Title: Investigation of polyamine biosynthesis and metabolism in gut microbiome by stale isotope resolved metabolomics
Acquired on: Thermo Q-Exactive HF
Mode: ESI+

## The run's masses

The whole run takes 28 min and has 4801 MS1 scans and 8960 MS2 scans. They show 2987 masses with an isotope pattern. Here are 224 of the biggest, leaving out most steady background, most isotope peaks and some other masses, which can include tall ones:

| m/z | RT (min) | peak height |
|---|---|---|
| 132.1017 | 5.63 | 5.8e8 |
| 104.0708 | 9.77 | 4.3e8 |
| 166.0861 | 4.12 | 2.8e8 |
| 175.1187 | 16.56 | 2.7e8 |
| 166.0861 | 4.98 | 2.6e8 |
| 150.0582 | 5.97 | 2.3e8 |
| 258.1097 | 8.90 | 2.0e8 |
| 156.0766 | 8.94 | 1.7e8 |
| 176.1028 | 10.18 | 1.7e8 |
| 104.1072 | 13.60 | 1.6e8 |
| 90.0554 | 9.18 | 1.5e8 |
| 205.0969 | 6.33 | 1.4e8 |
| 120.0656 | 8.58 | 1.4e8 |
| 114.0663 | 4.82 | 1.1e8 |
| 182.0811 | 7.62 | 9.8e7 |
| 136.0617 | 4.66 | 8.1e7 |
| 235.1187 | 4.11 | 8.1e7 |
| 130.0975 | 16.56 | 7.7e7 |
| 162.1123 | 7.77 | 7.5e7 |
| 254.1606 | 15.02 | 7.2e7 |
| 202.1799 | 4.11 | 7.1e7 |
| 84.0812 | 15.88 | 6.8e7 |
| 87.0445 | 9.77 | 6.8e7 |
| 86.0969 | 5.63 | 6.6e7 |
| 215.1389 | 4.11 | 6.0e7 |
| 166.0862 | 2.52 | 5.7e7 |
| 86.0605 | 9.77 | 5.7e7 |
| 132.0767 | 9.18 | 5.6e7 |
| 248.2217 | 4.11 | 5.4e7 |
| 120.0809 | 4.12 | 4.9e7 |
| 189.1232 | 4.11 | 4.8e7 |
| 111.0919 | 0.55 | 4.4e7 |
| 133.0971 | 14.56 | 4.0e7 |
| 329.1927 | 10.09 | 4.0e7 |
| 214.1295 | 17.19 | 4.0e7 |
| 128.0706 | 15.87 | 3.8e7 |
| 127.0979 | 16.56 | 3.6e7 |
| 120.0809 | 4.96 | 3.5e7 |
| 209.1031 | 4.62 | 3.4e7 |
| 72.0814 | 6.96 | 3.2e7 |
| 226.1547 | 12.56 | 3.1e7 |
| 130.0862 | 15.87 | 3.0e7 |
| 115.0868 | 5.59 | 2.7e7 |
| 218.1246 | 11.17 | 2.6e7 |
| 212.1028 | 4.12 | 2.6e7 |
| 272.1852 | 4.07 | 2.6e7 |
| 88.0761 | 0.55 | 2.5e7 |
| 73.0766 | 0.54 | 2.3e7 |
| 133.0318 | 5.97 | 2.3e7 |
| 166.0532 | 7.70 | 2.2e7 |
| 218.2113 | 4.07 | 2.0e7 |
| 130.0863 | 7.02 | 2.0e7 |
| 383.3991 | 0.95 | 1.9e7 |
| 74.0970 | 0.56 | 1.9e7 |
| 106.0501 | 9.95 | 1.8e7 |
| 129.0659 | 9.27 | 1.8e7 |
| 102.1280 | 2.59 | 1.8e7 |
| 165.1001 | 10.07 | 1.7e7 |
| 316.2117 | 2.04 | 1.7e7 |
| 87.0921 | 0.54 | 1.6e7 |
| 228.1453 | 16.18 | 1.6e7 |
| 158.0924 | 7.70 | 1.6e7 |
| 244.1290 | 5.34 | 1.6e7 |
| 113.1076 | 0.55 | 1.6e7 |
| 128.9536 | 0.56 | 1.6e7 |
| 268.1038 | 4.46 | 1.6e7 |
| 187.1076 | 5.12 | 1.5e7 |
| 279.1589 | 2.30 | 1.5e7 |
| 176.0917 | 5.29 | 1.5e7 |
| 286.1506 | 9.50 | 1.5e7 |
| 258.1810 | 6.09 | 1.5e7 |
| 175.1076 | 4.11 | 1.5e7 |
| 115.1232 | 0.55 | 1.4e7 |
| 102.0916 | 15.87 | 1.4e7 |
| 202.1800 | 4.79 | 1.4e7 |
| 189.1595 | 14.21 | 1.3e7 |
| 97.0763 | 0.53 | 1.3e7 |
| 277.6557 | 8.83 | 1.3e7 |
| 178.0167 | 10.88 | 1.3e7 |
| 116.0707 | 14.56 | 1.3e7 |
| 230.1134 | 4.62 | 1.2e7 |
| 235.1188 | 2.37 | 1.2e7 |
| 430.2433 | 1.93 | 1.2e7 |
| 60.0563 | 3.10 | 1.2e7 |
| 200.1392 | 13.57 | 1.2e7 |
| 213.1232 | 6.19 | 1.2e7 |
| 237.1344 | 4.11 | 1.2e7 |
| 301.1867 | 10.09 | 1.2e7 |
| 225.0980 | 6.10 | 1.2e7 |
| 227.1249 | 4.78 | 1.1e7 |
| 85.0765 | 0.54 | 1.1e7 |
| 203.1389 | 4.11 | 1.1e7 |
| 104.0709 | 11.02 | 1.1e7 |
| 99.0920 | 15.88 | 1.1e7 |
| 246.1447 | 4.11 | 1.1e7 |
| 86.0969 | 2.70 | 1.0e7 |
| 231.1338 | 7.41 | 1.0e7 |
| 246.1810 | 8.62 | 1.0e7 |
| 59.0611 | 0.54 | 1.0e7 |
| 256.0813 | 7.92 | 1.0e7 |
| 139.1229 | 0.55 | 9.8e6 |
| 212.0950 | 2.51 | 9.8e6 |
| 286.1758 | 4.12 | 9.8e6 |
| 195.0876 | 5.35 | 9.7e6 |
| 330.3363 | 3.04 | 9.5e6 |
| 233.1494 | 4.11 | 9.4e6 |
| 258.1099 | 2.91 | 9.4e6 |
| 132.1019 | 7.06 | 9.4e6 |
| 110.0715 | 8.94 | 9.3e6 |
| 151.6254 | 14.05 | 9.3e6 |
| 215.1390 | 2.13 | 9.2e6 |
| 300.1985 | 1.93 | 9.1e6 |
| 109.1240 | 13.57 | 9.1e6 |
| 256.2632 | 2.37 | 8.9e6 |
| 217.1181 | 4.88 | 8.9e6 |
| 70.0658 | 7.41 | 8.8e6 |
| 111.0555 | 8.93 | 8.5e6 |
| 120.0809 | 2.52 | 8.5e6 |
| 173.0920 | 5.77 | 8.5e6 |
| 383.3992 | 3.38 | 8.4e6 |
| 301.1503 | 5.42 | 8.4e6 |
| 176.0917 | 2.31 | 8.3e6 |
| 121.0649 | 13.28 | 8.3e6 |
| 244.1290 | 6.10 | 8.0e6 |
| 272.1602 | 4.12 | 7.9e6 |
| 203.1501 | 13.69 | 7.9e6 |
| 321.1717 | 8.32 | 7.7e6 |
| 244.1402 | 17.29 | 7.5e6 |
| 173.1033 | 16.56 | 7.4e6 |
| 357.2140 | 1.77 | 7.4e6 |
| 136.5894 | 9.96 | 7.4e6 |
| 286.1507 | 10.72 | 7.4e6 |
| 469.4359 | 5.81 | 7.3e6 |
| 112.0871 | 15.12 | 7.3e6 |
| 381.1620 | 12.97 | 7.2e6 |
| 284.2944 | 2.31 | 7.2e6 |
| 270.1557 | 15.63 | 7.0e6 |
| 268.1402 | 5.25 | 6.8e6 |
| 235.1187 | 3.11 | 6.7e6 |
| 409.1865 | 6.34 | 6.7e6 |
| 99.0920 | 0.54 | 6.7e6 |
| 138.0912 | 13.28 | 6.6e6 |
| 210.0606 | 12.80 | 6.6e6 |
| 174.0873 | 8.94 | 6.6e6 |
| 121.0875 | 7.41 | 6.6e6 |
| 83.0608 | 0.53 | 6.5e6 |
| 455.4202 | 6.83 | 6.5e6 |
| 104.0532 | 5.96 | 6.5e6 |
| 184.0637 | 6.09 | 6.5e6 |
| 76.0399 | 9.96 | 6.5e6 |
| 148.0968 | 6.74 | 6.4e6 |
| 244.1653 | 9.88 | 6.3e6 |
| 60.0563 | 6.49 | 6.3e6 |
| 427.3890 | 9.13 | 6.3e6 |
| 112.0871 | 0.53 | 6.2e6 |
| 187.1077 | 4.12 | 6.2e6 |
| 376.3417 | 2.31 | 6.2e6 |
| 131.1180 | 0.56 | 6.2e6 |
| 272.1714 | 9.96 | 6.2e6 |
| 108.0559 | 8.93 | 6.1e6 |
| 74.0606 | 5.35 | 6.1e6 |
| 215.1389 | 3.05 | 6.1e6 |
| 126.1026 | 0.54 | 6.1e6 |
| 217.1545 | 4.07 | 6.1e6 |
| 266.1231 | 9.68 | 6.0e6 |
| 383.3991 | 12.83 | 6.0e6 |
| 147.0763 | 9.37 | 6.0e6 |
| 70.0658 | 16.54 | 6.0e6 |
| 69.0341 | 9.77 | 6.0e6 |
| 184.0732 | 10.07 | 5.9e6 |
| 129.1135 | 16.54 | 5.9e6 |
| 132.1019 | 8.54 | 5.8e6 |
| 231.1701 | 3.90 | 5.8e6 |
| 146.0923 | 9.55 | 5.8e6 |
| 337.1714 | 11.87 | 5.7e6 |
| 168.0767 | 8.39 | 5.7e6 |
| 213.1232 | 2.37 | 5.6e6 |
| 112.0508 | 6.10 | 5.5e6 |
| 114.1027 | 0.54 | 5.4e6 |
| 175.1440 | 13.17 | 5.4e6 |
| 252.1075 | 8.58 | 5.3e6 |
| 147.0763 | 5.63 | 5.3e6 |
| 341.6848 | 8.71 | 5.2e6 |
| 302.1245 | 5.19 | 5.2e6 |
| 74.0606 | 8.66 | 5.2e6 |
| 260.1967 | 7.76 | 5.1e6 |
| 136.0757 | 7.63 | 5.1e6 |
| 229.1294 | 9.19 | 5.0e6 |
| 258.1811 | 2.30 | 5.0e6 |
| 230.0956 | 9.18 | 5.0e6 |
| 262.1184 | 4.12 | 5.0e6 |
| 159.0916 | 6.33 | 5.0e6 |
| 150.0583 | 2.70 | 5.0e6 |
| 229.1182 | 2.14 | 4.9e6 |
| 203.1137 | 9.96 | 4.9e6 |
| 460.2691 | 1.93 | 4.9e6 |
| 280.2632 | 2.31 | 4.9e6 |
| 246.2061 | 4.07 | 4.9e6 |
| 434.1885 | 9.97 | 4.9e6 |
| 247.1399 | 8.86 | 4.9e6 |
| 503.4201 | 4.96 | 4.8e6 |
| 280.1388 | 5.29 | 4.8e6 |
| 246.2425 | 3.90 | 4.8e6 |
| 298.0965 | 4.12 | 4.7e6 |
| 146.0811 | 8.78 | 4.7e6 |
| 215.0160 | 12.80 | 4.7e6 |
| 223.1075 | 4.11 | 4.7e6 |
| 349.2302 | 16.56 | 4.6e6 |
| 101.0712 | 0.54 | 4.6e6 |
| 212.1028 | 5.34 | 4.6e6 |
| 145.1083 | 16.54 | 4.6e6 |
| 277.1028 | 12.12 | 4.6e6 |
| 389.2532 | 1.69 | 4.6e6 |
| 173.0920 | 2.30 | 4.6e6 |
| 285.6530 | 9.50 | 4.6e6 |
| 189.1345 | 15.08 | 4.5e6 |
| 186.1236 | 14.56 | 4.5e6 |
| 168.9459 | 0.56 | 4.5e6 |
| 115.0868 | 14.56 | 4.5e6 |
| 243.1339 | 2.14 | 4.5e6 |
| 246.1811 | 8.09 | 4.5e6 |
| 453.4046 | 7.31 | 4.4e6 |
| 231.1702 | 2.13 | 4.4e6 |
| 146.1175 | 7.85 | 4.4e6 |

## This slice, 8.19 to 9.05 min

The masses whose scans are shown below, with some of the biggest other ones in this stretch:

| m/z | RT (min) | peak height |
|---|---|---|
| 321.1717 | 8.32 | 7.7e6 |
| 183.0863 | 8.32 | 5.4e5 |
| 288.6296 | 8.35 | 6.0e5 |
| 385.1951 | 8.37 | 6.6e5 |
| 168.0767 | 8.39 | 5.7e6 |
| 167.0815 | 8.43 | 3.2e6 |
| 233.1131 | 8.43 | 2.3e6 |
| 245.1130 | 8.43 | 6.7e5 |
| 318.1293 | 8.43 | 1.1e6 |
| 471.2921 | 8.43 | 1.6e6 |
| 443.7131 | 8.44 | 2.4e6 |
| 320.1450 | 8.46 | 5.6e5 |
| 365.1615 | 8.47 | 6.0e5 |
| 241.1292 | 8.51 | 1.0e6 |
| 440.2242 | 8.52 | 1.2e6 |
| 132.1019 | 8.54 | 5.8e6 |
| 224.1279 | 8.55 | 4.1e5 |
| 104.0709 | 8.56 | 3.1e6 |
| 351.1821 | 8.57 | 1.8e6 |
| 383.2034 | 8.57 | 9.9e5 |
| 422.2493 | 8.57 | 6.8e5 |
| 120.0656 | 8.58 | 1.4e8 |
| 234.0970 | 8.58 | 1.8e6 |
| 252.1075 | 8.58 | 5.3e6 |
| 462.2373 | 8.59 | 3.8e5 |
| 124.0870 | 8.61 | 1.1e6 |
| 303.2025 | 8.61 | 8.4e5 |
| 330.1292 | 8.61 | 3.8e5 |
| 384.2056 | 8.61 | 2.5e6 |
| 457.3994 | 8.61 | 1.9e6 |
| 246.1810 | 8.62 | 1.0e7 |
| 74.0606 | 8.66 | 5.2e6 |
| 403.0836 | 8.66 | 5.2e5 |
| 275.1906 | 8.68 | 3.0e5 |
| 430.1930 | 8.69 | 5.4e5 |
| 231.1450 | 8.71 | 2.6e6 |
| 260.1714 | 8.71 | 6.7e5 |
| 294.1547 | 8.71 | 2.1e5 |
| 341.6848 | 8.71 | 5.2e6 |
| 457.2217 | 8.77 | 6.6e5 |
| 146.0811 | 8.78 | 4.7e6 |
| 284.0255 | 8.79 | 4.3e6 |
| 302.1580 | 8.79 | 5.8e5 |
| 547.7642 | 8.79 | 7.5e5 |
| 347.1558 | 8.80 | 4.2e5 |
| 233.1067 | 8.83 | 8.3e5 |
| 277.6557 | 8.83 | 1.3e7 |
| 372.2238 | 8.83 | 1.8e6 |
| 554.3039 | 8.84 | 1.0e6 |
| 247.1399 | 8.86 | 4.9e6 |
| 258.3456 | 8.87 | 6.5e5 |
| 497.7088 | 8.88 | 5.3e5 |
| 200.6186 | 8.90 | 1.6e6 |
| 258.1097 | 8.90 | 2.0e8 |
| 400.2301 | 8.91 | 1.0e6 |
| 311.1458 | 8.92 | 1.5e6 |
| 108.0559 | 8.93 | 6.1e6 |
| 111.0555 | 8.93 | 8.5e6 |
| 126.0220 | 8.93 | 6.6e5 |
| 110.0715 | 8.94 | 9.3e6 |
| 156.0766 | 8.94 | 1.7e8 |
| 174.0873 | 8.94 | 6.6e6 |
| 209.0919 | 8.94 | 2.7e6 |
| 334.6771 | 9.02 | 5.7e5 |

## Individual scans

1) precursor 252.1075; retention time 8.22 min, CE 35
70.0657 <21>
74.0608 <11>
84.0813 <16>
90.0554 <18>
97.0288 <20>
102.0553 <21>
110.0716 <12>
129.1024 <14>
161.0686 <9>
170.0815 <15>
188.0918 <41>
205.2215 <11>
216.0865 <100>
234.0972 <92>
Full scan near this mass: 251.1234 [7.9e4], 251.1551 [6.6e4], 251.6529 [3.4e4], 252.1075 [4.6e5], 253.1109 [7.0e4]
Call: C9H18NO7+; most likely C9H17NO7 as [M+H]+. No structure assigned. Likely class: Carboxylic acids and derivatives.
Structure candidates for C9H17NO7 [M+H]+, most likely first:
- N-(1-Deoxy-1-fructosyl)alanine, CC(NCC1(O)OC(CO)C(O)C1O)C(=O)O 16%
- N-(1-deoxy-fructopyranos-1-yl)-alanine betaine, CC(NCC1(O)OCC(O)C(O)C1O)C(=O)O 11%
- CC(NCC(=O)C(O)C(O)C(O)CO)C(=O)O 6%
- CC(NC(C=O)C(O)C(O)C(O)CO)C(=O)O 4%
- CC(NC1(CO)OCC(O)C(O)C1O)C(=O)O 4%
- none of these 59%
Peaks:
- 234.0972 = C9H16NO6+
- 216.0865 = C9H14NO5+
- 188.0918 = C8H14NO4+
- 170.0815 = C8H12NO3+
- 102.0553 = C4H8NO2+
- 97.0288 = C5H5O2+
- 90.0554 = C3H8NO2+
- 84.0813 = C5H10N+
- 74.0608 = C3H8NO+
- 70.0657 = C4H8N+

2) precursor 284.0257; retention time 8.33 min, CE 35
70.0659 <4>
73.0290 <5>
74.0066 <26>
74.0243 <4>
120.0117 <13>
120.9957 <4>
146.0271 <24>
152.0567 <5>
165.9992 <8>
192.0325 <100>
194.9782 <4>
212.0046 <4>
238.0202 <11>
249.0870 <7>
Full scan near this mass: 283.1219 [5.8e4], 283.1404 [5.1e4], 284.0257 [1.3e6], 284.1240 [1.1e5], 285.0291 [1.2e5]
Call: C8H14NO6S2+; most likely C8H13NO6S2 as [M+H]+. No structure assigned. Likely class: Carboxylic acids and derivatives.
Structure candidates for C8H13NO6S2 [M+H]+, most likely first:
- CC(O)C(=O)NC(CSSCC(=O)O)C(=O)O (in silico) 12%
- none of these 88%
Peaks:
- 238.0202 = C7H12NO4S2+
- 192.0325 = C6H10NO4S+
- 165.9992 = C4H8NO2S2+
- 152.0567 = C5H14NS2+
- 146.0271 = C5H8NO2S+
- 120.9957 = C3H5O3S+
- 120.0117 = C3H6NO2S+
- 74.0066 = C2H4NS+
- 73.0290 = C3H5O2+
- 70.0659 = C4H8N+

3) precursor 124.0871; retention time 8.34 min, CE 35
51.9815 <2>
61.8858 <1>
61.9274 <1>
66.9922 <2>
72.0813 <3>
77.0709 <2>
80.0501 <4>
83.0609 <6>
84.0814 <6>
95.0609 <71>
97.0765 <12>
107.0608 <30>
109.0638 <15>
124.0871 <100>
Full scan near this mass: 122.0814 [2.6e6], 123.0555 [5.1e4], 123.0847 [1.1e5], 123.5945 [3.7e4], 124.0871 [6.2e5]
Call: Composition C6H10N3+; not identified further. Possibly formed in the source.
Peaks:
- 124.0871 = C6H10N3+ precursor
- 109.0638 = C5H7N3+•
- 107.0608 = C6H7N2+
- 97.0765 = C5H9N2+
- 95.0609 = C5H7N2+
- 84.0814 = C5H10N+
- 83.0609 = C4H7N2+
- 80.0501 = C5H6N+

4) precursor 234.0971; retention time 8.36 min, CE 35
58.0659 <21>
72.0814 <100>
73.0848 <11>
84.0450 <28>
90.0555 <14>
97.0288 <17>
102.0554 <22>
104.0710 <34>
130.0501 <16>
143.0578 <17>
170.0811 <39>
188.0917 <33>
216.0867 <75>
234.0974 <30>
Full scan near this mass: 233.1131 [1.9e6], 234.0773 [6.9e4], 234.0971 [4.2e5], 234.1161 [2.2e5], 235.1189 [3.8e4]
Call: Appears at about the same time as scan 1, and the two masses fit one molecule, C9H17NO7, as [M+H]+ there and [M+H-H2O]+ here. That would make the ion C9H16NO6+.
Peaks:
- 234.0974 = C9H16NO6+ precursor
- 216.0867 = C9H14NO5+
- 188.0917 = C8H14NO4+
- 170.0811 = C8H12NO3+
- 130.0501 = C5H8NO3+
- 104.0710 = C4H10NO2+
- 102.0554 = C4H8NO2+
- 97.0288 = C5H5O2+
- 90.0555 = C3H8NO2+
- 84.0450 = C4H6NO+
- 72.0814 = C4H10N+
- 58.0659 = C3H8N+

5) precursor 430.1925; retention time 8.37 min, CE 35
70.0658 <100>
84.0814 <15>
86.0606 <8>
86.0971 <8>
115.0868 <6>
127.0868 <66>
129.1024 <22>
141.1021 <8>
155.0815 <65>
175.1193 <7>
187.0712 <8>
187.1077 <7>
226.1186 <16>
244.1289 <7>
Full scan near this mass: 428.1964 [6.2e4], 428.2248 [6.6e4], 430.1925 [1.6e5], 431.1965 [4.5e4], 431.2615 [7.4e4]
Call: C17H28N5O8+; most likely C17H27N5O8 as [M+H]+. No structure assigned. Likely class: Polypeptides.
Structure candidates for C17H27N5O8 [M+H]+, most likely first:
- CC(NC(=O)C1CCCN1C(=O)CN)C(=O)NCC(=O)NC(CCC(=O)O)C(=O)O (in silico) 22%
- none of these 78%
Peaks:
- 244.1289 = C10H18N3O4+
- 226.1186 = C10H16N3O3+
- 187.1077 = C8H15N2O3+
- 187.0712 = C7H11N2O4+
- 175.1193 = C6H15N4O2+
- 155.0815 = C7H11N2O2+
- 141.1021 = C7H13N2O+
- 129.1024 = C6H13N2O+
- 127.0868 = C6H11N2O+
- 115.0868 = C5H11N2O+
- 86.0971 = C5H12N+
- 86.0606 = C4H8NO+
- 84.0814 = C5H10N+
- 70.0658 = C4H8N+

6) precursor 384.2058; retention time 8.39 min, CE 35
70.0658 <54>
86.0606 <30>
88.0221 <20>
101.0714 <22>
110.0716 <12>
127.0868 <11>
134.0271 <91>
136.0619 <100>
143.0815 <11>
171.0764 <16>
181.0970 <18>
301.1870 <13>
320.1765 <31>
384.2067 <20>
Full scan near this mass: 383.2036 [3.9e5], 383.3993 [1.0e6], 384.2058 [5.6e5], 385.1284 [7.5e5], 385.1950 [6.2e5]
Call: Formula only (level 4): C17H29N5O3S, [M+H]+.
Peaks:
- 384.2067 = C17H30N5O3S+ precursor
- 320.1765 = C12H26N5O3S+
- 181.0970 = C9H13N2O2+
- 171.0764 = C7H11N2O3+
- 143.0815 = C6H11N2O2+
- 136.0619 = C5H6N5+
- 134.0271 = C4H8NO2S+
- 127.0868 = C6H11N2O+
- 110.0716 = C5H8N3+
- 101.0714 = C4H9N2O+
- 88.0221 = C3H6NS+
- 86.0606 = C4H8NO+
- 70.0658 = C4H8N+

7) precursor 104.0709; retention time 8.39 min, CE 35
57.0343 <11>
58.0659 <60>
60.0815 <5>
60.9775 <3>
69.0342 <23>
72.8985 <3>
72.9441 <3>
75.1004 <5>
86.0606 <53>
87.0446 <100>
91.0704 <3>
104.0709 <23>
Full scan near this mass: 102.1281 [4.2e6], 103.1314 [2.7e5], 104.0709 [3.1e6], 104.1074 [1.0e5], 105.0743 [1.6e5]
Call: C4H10NO2+; most likely C4H9NO2 as [M+H]+. No structure assigned.
Structure candidates for C4H9NO2 [M+H]+, most likely first:
- gamma-Aminobutyric acid, NCCCC(=O)O 20%
- none of these 80%
Peaks:
- 104.0709 = C4H10NO2+ precursor
- 87.0446 = C4H7O2+
- 86.0606 = C4H8NO+
- 69.0342 = C4H5O+
- 60.0815 = C3H10N+
- 58.0659 = C3H8N+
- 57.0343 = C3H5O+

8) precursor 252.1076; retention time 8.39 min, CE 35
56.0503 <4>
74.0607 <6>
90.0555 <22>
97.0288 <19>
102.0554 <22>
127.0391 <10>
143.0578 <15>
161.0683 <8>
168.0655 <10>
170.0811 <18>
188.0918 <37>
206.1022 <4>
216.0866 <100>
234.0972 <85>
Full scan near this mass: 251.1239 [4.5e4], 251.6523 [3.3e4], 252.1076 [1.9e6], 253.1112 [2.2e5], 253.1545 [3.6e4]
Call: C9H18NO7+; most likely C9H17NO7 as [M+H]+. No structure assigned. Likely class: Carboxylic acids and derivatives.
Structure candidates for C9H17NO7 [M+H]+, most likely first:
- N-(1-Deoxy-1-fructosyl)alanine, CC(NCC1(O)OC(CO)C(O)C1O)C(=O)O 19%
- N-(1-deoxy-fructopyranos-1-yl)-alanine betaine, CC(NCC1(O)OCC(O)C(O)C1O)C(=O)O 16%
- CC(NC(C=O)C(O)C(O)C(O)CO)C(=O)O 14%
- CC(NCC(=O)C(O)C(O)C(O)CO)C(=O)O 4%
- none of these 47%
Peaks:
- 234.0972 = C9H16NO6+
- 216.0866 = C9H14NO5+
- 188.0918 = C8H14NO4+
- 170.0811 = C8H12NO3+
- 168.0655 = C8H10NO3+
- 127.0391 = C6H7O3+
- 102.0554 = C4H8NO2+
- 97.0288 = C5H5O2+
- 90.0555 = C3H8NO2+
- 74.0607 = C3H8NO+
- 56.0503 = C3H6N+

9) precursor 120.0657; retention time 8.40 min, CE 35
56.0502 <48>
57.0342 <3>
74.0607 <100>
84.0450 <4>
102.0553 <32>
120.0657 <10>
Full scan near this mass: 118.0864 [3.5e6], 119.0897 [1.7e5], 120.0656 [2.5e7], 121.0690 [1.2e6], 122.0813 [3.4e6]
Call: C4H10NO3+; most likely C4H9NO3 as [M+H]+. No structure assigned. Likely class: Carboxylic acids and derivatives.
Structure candidates for C4H9NO3 [M+H]+, most likely first:
- threonine, CC(O)C(N)C(=O)O 16%
- none of these 84%
Peaks:
- 120.0657 = C4H10NO3+ precursor
- 102.0553 = C4H8NO2+
- 74.0607 = C3H8NO+
- 56.0502 = C3H6N+

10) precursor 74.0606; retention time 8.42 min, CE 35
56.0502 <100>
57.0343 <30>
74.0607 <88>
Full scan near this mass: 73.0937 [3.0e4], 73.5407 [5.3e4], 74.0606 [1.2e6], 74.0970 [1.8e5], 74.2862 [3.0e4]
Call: This mass peaks at the same time as that of scan 1, which has this ion among its fragments, so it may be a piece formed before the scan. From this scan alone: Tentative composition C3H8NO+.
Structure candidates for C3H7NO [M+H]+, most likely first:
- 2-aminoprop-2-en-1-ol, C=C(N)CO 15%
- N-Methylacetamide, CNC(C)=O 11%
- Propanamide, CCC(N)=O 9%
- 3-aminoprop-2-en-1-ol, NC=CCO 8%
- Aminoacetone, CC(=O)CN 7%
- none of these 50%
Peaks:
- 74.0607 = C3H8NO+ precursor
- 57.0343 = C3H5O+
- 56.0502 = C3H6N+

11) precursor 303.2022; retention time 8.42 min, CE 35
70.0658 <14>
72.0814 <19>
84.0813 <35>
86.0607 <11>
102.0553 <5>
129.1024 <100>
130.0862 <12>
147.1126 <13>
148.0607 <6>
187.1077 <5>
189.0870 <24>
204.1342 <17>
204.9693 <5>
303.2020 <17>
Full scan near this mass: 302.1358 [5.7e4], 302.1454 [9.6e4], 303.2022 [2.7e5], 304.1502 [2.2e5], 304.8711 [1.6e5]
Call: C13H27N4O4+; most likely C13H26N4O4 as [M+H]+. No structure assigned.
Peaks:
- 303.2020 = C13H27N4O4+ precursor
- 204.1342 = C8H18N3O3+
- 189.0870 = C7H13N2O4+
- 187.1077 = C8H15N2O3+
- 148.0607 = C5H10NO4+
- 147.1126 = C6H15N2O2+
- 130.0862 = C6H12NO2+
- 129.1024 = C6H13N2O+
- 102.0553 = C4H8NO2+
- 86.0607 = C4H8NO+
- 84.0813 = C5H10N+
- 72.0814 = C4H10N+
- 70.0658 = C4H8N+

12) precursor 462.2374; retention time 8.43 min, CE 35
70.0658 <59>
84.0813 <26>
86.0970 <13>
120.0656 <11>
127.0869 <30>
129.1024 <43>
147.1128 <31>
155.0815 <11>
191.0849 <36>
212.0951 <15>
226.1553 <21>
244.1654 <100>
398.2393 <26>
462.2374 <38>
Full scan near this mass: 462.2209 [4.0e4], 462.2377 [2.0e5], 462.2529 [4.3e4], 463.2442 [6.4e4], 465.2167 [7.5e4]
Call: C19H36N5O6S+; most likely C19H35N5O6S as [M+H]+. No structure assigned.
Peaks:
- 462.2374 = C19H36N5O6S+ precursor
- 244.1654 = C11H22N3O3+
- 226.1553 = C11H20N3O2+
- 212.0951 = C7H18NO4S+
- 191.0849 = C7H15N2O2S+
- 155.0815 = C7H11N2O2+
- 147.1128 = C6H15N2O2+
- 129.1024 = C6H13N2O+
- 127.0869 = C6H11N2O+
- 120.0656 = C4H10NO3+
- 86.0970 = C5H12N+
- 84.0813 = C5H10N+
- 70.0658 = C4H8N+

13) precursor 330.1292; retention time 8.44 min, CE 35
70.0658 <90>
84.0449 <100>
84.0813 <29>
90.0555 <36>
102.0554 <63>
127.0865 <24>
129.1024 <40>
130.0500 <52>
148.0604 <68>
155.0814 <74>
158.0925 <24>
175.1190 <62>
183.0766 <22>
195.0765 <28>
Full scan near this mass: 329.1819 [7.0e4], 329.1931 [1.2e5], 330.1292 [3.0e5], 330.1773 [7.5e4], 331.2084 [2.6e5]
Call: C13H20N3O7+; most likely C13H19N3O7 as [M+H]+. No structure assigned.
Structure candidates, most likely first:
- Glu-Ala-Glu, CC(NC(=O)C(N)CCC(=O)O)C(=O)NC(CCC(=O)O)C(=O)O as [M+H-H2O]+ 11%
- CC(NC(=O)C1CCC(=O)N1)C(=O)NC(CCC(=O)O)C(=O)O as [M+H]+ (in silico) 5%
- none of these 84%
Peaks:
- 195.0765 = C9H11N2O3+
- 183.0766 = C8H11N2O3+
- 158.0925 = C6H12N3O2+
- 155.0814 = C7H11N2O2+
- 148.0604 = C5H10NO4+
- 130.0500 = C5H8NO3+
- 129.1024 = C6H13N2O+
- 127.0865 = C6H11N2O+
- 102.0554 = C4H8NO2+
- 90.0555 = C3H8NO2+
- 84.0813 = C5H10N+
- 84.0449 = C4H6NO+
- 70.0658 = C4H8N+

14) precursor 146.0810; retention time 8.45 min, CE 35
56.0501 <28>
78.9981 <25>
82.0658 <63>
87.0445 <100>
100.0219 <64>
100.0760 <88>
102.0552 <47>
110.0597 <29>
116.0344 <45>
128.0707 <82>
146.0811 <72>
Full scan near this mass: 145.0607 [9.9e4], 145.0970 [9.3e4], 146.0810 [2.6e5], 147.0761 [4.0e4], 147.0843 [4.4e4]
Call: Composition C6H12NO3+; not identified further. Likely class: Carboxylic acids and derivatives.
Peaks:
- 146.0811 = C6H12NO3+ precursor
- 128.0707 = C6H10NO2+
- 116.0344 = C4H6NO3+
- 110.0597 = C6H8NO+
- 102.0552 = C4H8NO2+
- 100.0760 = C5H10NO+
- 87.0445 = C4H7O2+
- 82.0658 = C5H8N+
- 56.0501 = C3H6N+

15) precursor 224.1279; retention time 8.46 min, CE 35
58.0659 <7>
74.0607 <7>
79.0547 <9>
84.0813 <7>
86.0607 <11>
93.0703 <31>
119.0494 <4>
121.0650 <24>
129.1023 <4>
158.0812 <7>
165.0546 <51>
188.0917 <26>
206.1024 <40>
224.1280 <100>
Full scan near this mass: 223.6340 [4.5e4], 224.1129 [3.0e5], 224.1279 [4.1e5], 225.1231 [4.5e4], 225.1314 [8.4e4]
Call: Composition C12H18NO3+; not identified further.
Peaks:
- 224.1280 = C12H18NO3+ precursor
- 165.0546 = C9H9O3+
- 158.0812 = C7H12NO3+
- 121.0650 = C8H9O+
- 119.0494 = C8H7O+
- 93.0703 = C7H9+
- 86.0607 = C4H8NO+
- 84.0813 = C5H10N+
- 79.0547 = C6H7+
- 74.0607 = C3H8NO+
- 58.0659 = C3H8N+

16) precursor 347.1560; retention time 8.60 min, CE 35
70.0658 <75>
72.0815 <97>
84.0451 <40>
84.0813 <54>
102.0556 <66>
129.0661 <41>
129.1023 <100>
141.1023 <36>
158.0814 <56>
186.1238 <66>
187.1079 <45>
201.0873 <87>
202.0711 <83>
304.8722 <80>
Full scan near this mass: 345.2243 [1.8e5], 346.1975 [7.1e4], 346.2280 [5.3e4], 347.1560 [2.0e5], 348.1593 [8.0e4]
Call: By mass alone: 158.0814 C7H12NO3+, 141.1023 C7H13N2O+, 129.1023 C6H13N2O+, 129.0661 C5H9N2O2+, 102.0556 C4H8NO2+, 84.0813 C5H10N+, 84.0451 C4H6NO+, 72.0815 C4H10N+, 70.0658 C4H8N+. No formula scored well. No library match.

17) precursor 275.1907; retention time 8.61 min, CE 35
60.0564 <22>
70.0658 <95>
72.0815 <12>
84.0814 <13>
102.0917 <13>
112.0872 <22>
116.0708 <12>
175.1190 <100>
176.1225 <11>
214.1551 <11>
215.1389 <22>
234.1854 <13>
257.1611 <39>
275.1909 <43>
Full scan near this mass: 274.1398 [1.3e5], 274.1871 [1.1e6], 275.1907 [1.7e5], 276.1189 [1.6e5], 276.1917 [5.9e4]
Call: C11H24N5O3+; most likely C11H23N5O3 as [M+H]+. No structure assigned. Likely class: Carboxylic acids and derivatives. What was isolated is the M+1 isotope of that ion.

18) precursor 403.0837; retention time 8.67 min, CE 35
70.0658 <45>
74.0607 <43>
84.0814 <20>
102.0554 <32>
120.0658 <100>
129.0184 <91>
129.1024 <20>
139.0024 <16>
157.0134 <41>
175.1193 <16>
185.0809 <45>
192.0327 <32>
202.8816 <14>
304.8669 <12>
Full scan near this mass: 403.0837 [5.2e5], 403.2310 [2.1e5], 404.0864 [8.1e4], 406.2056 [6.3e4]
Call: By mass alone: 157.0134 C6H5O5+, 129.1024 C6H13N2O+, 129.0184 C5H5O4+, 120.0658 C4H10NO3+, 102.0554 C4H8NO2+, 84.0814 C5H10N+, 74.0607 C3H8NO+, 70.0658 C4H8N+. Formula candidates: C12H15N6O10+ 0.17. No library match.

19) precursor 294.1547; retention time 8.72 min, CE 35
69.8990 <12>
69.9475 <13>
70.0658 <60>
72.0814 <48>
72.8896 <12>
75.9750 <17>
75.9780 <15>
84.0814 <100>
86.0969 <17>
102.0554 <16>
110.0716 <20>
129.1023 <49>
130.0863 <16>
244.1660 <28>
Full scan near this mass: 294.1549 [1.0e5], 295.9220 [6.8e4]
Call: Tentative composition C12H24NO7+. This spectrum alone may not be enough to confirm it.
Peaks:
- 130.0863 = C6H12NO2+
- 102.0554 = C4H8NO2+
- 86.0969 = C5H12N+
- 84.0814 = C5H10N+
- 72.0814 = C4H10N+
- 70.0658 = C4H8N+

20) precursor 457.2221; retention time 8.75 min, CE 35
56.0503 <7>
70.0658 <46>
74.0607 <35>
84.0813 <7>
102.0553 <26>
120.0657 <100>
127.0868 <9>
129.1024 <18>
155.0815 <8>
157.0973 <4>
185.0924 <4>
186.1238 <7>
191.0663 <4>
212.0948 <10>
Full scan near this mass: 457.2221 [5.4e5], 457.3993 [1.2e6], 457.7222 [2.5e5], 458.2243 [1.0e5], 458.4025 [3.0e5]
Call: By mass alone: 155.0815 C7H11N2O2+, 129.1024 C6H13N2O+, 127.0868 C6H11N2O+, 120.0657 C4H10NO3+, 102.0553 C4H8NO2+, 84.0813 C5H10N+, 74.0607 C3H8NO+, 70.0658 C4H8N+. Formula candidates: C19H33N6O5S+ 0.12. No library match. The spectrum may be mixed.

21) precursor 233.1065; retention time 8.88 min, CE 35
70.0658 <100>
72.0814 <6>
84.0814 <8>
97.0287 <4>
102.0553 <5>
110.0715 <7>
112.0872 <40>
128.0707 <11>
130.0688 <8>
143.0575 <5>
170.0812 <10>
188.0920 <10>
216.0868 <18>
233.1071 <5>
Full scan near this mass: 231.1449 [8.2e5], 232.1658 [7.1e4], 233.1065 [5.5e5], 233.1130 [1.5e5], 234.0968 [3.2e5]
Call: By mass alone: 128.0707 C6H10NO2+, 112.0872 C5H10N3+, 110.0715 C5H8N3+, 102.0553 C4H8NO2+, 84.0814 C5H10N+, 72.0814 C4H10N+, 70.0658 C4H8N+. Formula candidates: C8H17N4O2S+ 0.25. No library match.

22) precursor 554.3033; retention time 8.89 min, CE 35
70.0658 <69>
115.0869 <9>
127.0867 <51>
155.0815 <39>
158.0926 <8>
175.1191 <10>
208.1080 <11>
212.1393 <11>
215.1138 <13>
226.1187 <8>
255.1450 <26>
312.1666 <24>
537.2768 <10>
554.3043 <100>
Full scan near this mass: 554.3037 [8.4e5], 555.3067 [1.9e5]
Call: [M+H]+ of C23H39N9O7; a weak lead is CC(NC(=O)C1CCCN1C(=O)CN)C(=O)NCC(=O)N1CCCC1C(=O)NC(CCCN=C(N)N)C(=O)O or something close to it. Likely class: Polypeptides.
Structure candidates for C23H39N9O7 [M+H]+, most likely first:
- CC(NC(=O)C1CCCN1C(=O)CN)C(=O)NCC(=O)N1CCCC1C(=O)NC(CCCN=C(N)N)C(=O)O 15%
- none of these 85%
Peaks:
- 554.3043 = C23H40N9O7+ precursor
- 312.1666 = C13H22N5O4+
- 226.1187 = C10H16N3O3+
- 215.1138 = C8H15N4O3+
- 212.1393 = C10H18N3O2+
- 208.1080 = C10H14N3O2+
- 175.1191 = C6H15N4O2+
- 158.0926 = C6H12N3O2+
- 155.0815 = C7H11N2O2+
- 127.0867 = C6H11N2O+
- 115.0869 = C5H11N2O+
- 70.0658 = C4H8N+

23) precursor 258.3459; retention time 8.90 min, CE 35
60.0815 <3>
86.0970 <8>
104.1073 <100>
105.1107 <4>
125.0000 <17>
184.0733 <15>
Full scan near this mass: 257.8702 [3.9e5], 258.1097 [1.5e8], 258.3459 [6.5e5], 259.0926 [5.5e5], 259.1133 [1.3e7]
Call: No formula scored well. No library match. The spectrum may be mixed.

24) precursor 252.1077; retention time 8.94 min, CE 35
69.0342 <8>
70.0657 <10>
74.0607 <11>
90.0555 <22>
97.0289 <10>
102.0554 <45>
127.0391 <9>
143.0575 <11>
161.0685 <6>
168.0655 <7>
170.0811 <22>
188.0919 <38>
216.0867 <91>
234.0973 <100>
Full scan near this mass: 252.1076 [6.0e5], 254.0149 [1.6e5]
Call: C9H18NO7+; most likely C9H17NO7 as [M+H]+. No structure assigned. Likely class: Carboxylic acids and derivatives.
Structure candidates for C9H17NO7 [M+H]+, most likely first:
- N-(1-Deoxy-1-fructosyl)alanine, CC(NCC1(O)OC(CO)C(O)C1O)C(=O)O 17%
- N-(1-deoxy-fructopyranos-1-yl)-alanine betaine, CC(NCC1(O)OCC(O)C(O)C1O)C(=O)O 11%
- CC(NCC(=O)C(O)C(O)C(O)CO)C(=O)O 6%
- CC(NC(C=O)C(O)C(O)C(O)CO)C(=O)O 4%
- CC(NC1(CO)OCC(O)C(O)C1O)C(=O)O 4%
- none of these 58%
Peaks:
- 234.0973 = C9H16NO6+
- 216.0867 = C9H14NO5+
- 188.0919 = C8H14NO4+
- 170.0811 = C8H12NO3+
- 168.0655 = C8H10NO3+
- 127.0391 = C6H7O3+
- 102.0554 = C4H8NO2+
- 97.0289 = C5H5O2+
- 90.0555 = C3H8NO2+
- 74.0607 = C3H8NO+
- 70.0657 = C4H8N+
- 69.0342 = C4H5O+

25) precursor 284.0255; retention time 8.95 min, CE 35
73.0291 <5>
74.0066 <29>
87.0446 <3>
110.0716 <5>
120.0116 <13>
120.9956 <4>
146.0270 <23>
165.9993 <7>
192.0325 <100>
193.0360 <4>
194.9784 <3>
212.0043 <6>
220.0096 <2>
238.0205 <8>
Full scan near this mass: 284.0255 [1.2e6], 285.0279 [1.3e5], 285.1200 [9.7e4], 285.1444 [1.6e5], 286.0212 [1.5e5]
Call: C8H14NO6S2+; most likely C8H13NO6S2 as [M+H]+. No structure assigned. Likely class: Carboxylic acids and derivatives.
Structure candidates for C8H13NO6S2 [M+H]+, most likely first:
- CC(O)C(=O)NC(CSSCC(=O)O)C(=O)O (in silico) 12%
- none of these 88%
Peaks:
- 238.0205 = C7H12NO4S2+
- 212.0043 = C5H10NO4S2+
- 192.0325 = C6H10NO4S+
- 165.9993 = C4H8NO2S2+
- 146.0270 = C5H8NO2S+
- 120.9956 = C3H5O3S+
- 120.0116 = C3H6NO2S+
- 74.0066 = C2H4NS+
- 73.0291 = C3H5O2+

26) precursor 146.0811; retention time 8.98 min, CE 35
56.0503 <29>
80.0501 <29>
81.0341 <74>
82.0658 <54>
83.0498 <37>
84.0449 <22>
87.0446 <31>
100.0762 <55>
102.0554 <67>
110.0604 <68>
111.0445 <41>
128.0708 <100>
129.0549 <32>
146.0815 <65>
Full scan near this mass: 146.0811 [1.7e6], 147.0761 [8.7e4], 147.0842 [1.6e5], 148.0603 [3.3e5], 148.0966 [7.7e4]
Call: Composition C6H12NO3+; not identified further.
Peaks:
- 146.0815 = C6H12NO3+ precursor
- 129.0549 = C6H9O3+
- 128.0708 = C6H10NO2+
- 111.0445 = C6H7O2+
- 110.0604 = C6H8NO+
- 102.0554 = C4H8NO2+
- 100.0762 = C5H10NO+
- 87.0446 = C4H7O2+
- 84.0449 = C4H6NO+
- 83.0498 = C5H7O+
- 82.0658 = C5H8N+
- 81.0341 = C5H5O+
- 80.0501 = C5H6N+
- 56.0503 = C3H6N+

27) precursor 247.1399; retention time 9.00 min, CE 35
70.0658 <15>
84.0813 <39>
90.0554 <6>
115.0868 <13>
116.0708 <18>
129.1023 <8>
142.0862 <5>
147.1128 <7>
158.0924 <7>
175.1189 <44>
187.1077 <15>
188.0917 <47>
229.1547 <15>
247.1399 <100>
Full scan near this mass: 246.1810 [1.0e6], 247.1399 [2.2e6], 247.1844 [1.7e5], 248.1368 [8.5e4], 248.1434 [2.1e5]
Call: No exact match. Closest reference: a known compound, CCC(=O)NC(CCCN=C(N)N)C(=O)O ([M+H]+ 231.1452), shifted by +15.9949 (+O). 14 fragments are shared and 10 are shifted. So [M+H]+ of C9H18N4O4. Treat the relationship as a lead only.
Peaks:
- 247.1399 = C9H19N4O4+ precursor
- 188.0917 = C8H14NO4+
- 187.1077 = C8H15N2O3+
- 175.1189 = C6H15N4O2+
- 158.0924 = C6H12N3O2+
- 142.0862 = C7H12NO2+
- 116.0708 = C5H10NO2+
- 115.0868 = C5H11N2O+
- 90.0554 = C3H8NO2+
- 70.0658 = C4H8N+

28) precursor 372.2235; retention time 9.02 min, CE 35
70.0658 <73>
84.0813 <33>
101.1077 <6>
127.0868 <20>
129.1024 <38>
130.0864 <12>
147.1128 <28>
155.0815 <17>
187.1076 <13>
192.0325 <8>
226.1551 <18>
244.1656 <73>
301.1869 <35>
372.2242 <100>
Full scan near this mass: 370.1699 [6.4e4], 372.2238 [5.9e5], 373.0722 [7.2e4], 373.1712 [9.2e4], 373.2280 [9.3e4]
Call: C16H30N5O5+; most likely C16H29N5O5 as [M+H]+. No structure assigned. Likely class: Polypeptides.
Structure candidates for C16H29N5O5 [M+H]+, most likely first:
- CC(N)C(=O)NCC(=O)N1CCCC1C(=O)NC(CCCCN)C(=O)O (in silico) 23%
- none of these 77%
Peaks:
- 372.2242 = C16H30N5O5+ precursor
- 301.1869 = C13H25N4O4+
- 244.1656 = C11H22N3O3+
- 226.1551 = C11H20N3O2+
- 187.1076 = C8H15N2O3+
- 155.0815 = C7H11N2O2+
- 147.1128 = C6H15N2O2+
- 130.0864 = C6H12NO2+
- 129.1024 = C6H13N2O+
- 127.0868 = C6H11N2O+
- 101.1077 = C5H13N2+
- 84.0813 = C5H10N+
- 70.0658 = C4H8N+

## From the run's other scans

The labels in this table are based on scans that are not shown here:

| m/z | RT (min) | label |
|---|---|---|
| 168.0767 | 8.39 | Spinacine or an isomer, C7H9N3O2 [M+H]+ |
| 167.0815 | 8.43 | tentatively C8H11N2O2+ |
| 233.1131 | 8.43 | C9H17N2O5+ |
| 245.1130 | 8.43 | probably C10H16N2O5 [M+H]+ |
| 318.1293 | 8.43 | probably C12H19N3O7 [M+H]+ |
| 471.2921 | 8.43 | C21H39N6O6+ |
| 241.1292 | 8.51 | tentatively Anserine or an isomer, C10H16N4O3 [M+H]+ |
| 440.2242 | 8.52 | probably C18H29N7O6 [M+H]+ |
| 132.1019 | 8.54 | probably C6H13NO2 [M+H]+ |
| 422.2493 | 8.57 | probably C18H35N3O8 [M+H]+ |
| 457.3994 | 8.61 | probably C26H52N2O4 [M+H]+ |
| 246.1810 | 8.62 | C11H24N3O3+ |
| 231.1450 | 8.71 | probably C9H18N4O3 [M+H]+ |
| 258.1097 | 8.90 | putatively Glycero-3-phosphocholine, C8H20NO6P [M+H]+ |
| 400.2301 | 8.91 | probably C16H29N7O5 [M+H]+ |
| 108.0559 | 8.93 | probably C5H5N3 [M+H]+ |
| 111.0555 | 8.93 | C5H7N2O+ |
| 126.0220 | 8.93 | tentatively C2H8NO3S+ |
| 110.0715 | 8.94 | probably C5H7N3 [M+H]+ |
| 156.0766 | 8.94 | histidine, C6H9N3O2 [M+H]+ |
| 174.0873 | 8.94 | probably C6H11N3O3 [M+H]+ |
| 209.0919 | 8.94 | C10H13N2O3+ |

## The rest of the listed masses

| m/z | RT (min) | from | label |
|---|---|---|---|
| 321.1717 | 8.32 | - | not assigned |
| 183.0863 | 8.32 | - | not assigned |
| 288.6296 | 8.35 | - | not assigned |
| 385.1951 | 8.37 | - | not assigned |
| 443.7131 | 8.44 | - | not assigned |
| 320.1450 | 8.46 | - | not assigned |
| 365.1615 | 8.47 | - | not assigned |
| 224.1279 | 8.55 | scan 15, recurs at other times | C12H18NO3+ (perhaps background, or a peak's tail) |
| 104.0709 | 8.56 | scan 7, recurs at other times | probably C4H9NO2 [M+H]+ (perhaps background, or a peak's tail) |
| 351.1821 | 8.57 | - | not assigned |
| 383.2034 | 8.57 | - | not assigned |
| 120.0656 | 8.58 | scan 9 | probably C4H9NO3 [M+H]+ |
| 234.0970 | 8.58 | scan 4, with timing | probably [M+H-H2O]+ of the molecule that gives 252.1075 (C9H17NO7) |
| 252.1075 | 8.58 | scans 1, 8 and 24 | probably C9H17NO7 [M+H]+ |
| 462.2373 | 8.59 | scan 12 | probably C19H35N5O6S [M+H]+ |
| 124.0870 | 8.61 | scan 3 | C6H10N3+ |
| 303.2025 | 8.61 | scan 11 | probably C13H26N4O4 [M+H]+ |
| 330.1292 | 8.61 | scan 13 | probably C13H19N3O7 [M+H]+ |
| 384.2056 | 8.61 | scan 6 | probably C17H29N5O3S [M+H]+ |
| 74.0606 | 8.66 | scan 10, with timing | C3H8NO+, probably an in-source fragment of the molecule that gives 120.0656 (C4H9NO3) |
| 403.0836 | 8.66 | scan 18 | not assigned |
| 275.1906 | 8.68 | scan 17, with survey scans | probably an isotope peak of 274.1870 |
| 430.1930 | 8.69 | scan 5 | probably C17H27N5O8 [M+H]+ |
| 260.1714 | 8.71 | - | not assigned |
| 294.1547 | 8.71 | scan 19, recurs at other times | tentatively C12H24NO7+ (perhaps background, or a peak's tail) |
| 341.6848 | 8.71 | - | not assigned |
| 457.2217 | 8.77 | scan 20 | not assigned |
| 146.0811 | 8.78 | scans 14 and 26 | C6H12NO3+ |
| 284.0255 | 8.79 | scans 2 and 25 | probably C8H13NO6S2 [M+H]+ |
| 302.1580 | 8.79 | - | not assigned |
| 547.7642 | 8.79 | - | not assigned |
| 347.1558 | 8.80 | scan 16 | not assigned |
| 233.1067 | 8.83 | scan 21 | not assigned |
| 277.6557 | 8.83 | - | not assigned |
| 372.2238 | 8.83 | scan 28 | probably C16H29N5O5 [M+H]+ |
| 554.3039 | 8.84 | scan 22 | tentatively CC(NC(=O)C1CCCN1C(=O)CN)C(=O)NCC(=O)N1CCCC1C(=O)NC(CCCN=C(N)N)C(=O)O or an isomer, C23H39N9O7 [M+H]+ |
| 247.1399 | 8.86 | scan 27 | probably C9H18N4O4 [M+H]+ |
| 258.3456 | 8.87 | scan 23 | not assigned |
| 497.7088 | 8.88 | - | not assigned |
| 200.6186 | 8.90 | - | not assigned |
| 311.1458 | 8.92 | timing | probably [2M+H]+ of the molecule that gives 156.0766 (histidine) |
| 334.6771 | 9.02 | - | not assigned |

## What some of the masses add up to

- At 8.58 min, 2 masses probably come from one molecule, C4H9NO3: 120.0656 [M+H]+ and 74.0606 fragment.
- At 8.58 min, 2 masses probably come from one molecule, C9H17NO7: 252.1075 [M+H]+ and 234.0970 [M+H-H2O]+.
- At 8.94 min, 2 masses probably come from one molecule, histidine (C6H9N3O2): 156.0766 [M+H]+ and 311.1458 [2M+H]+.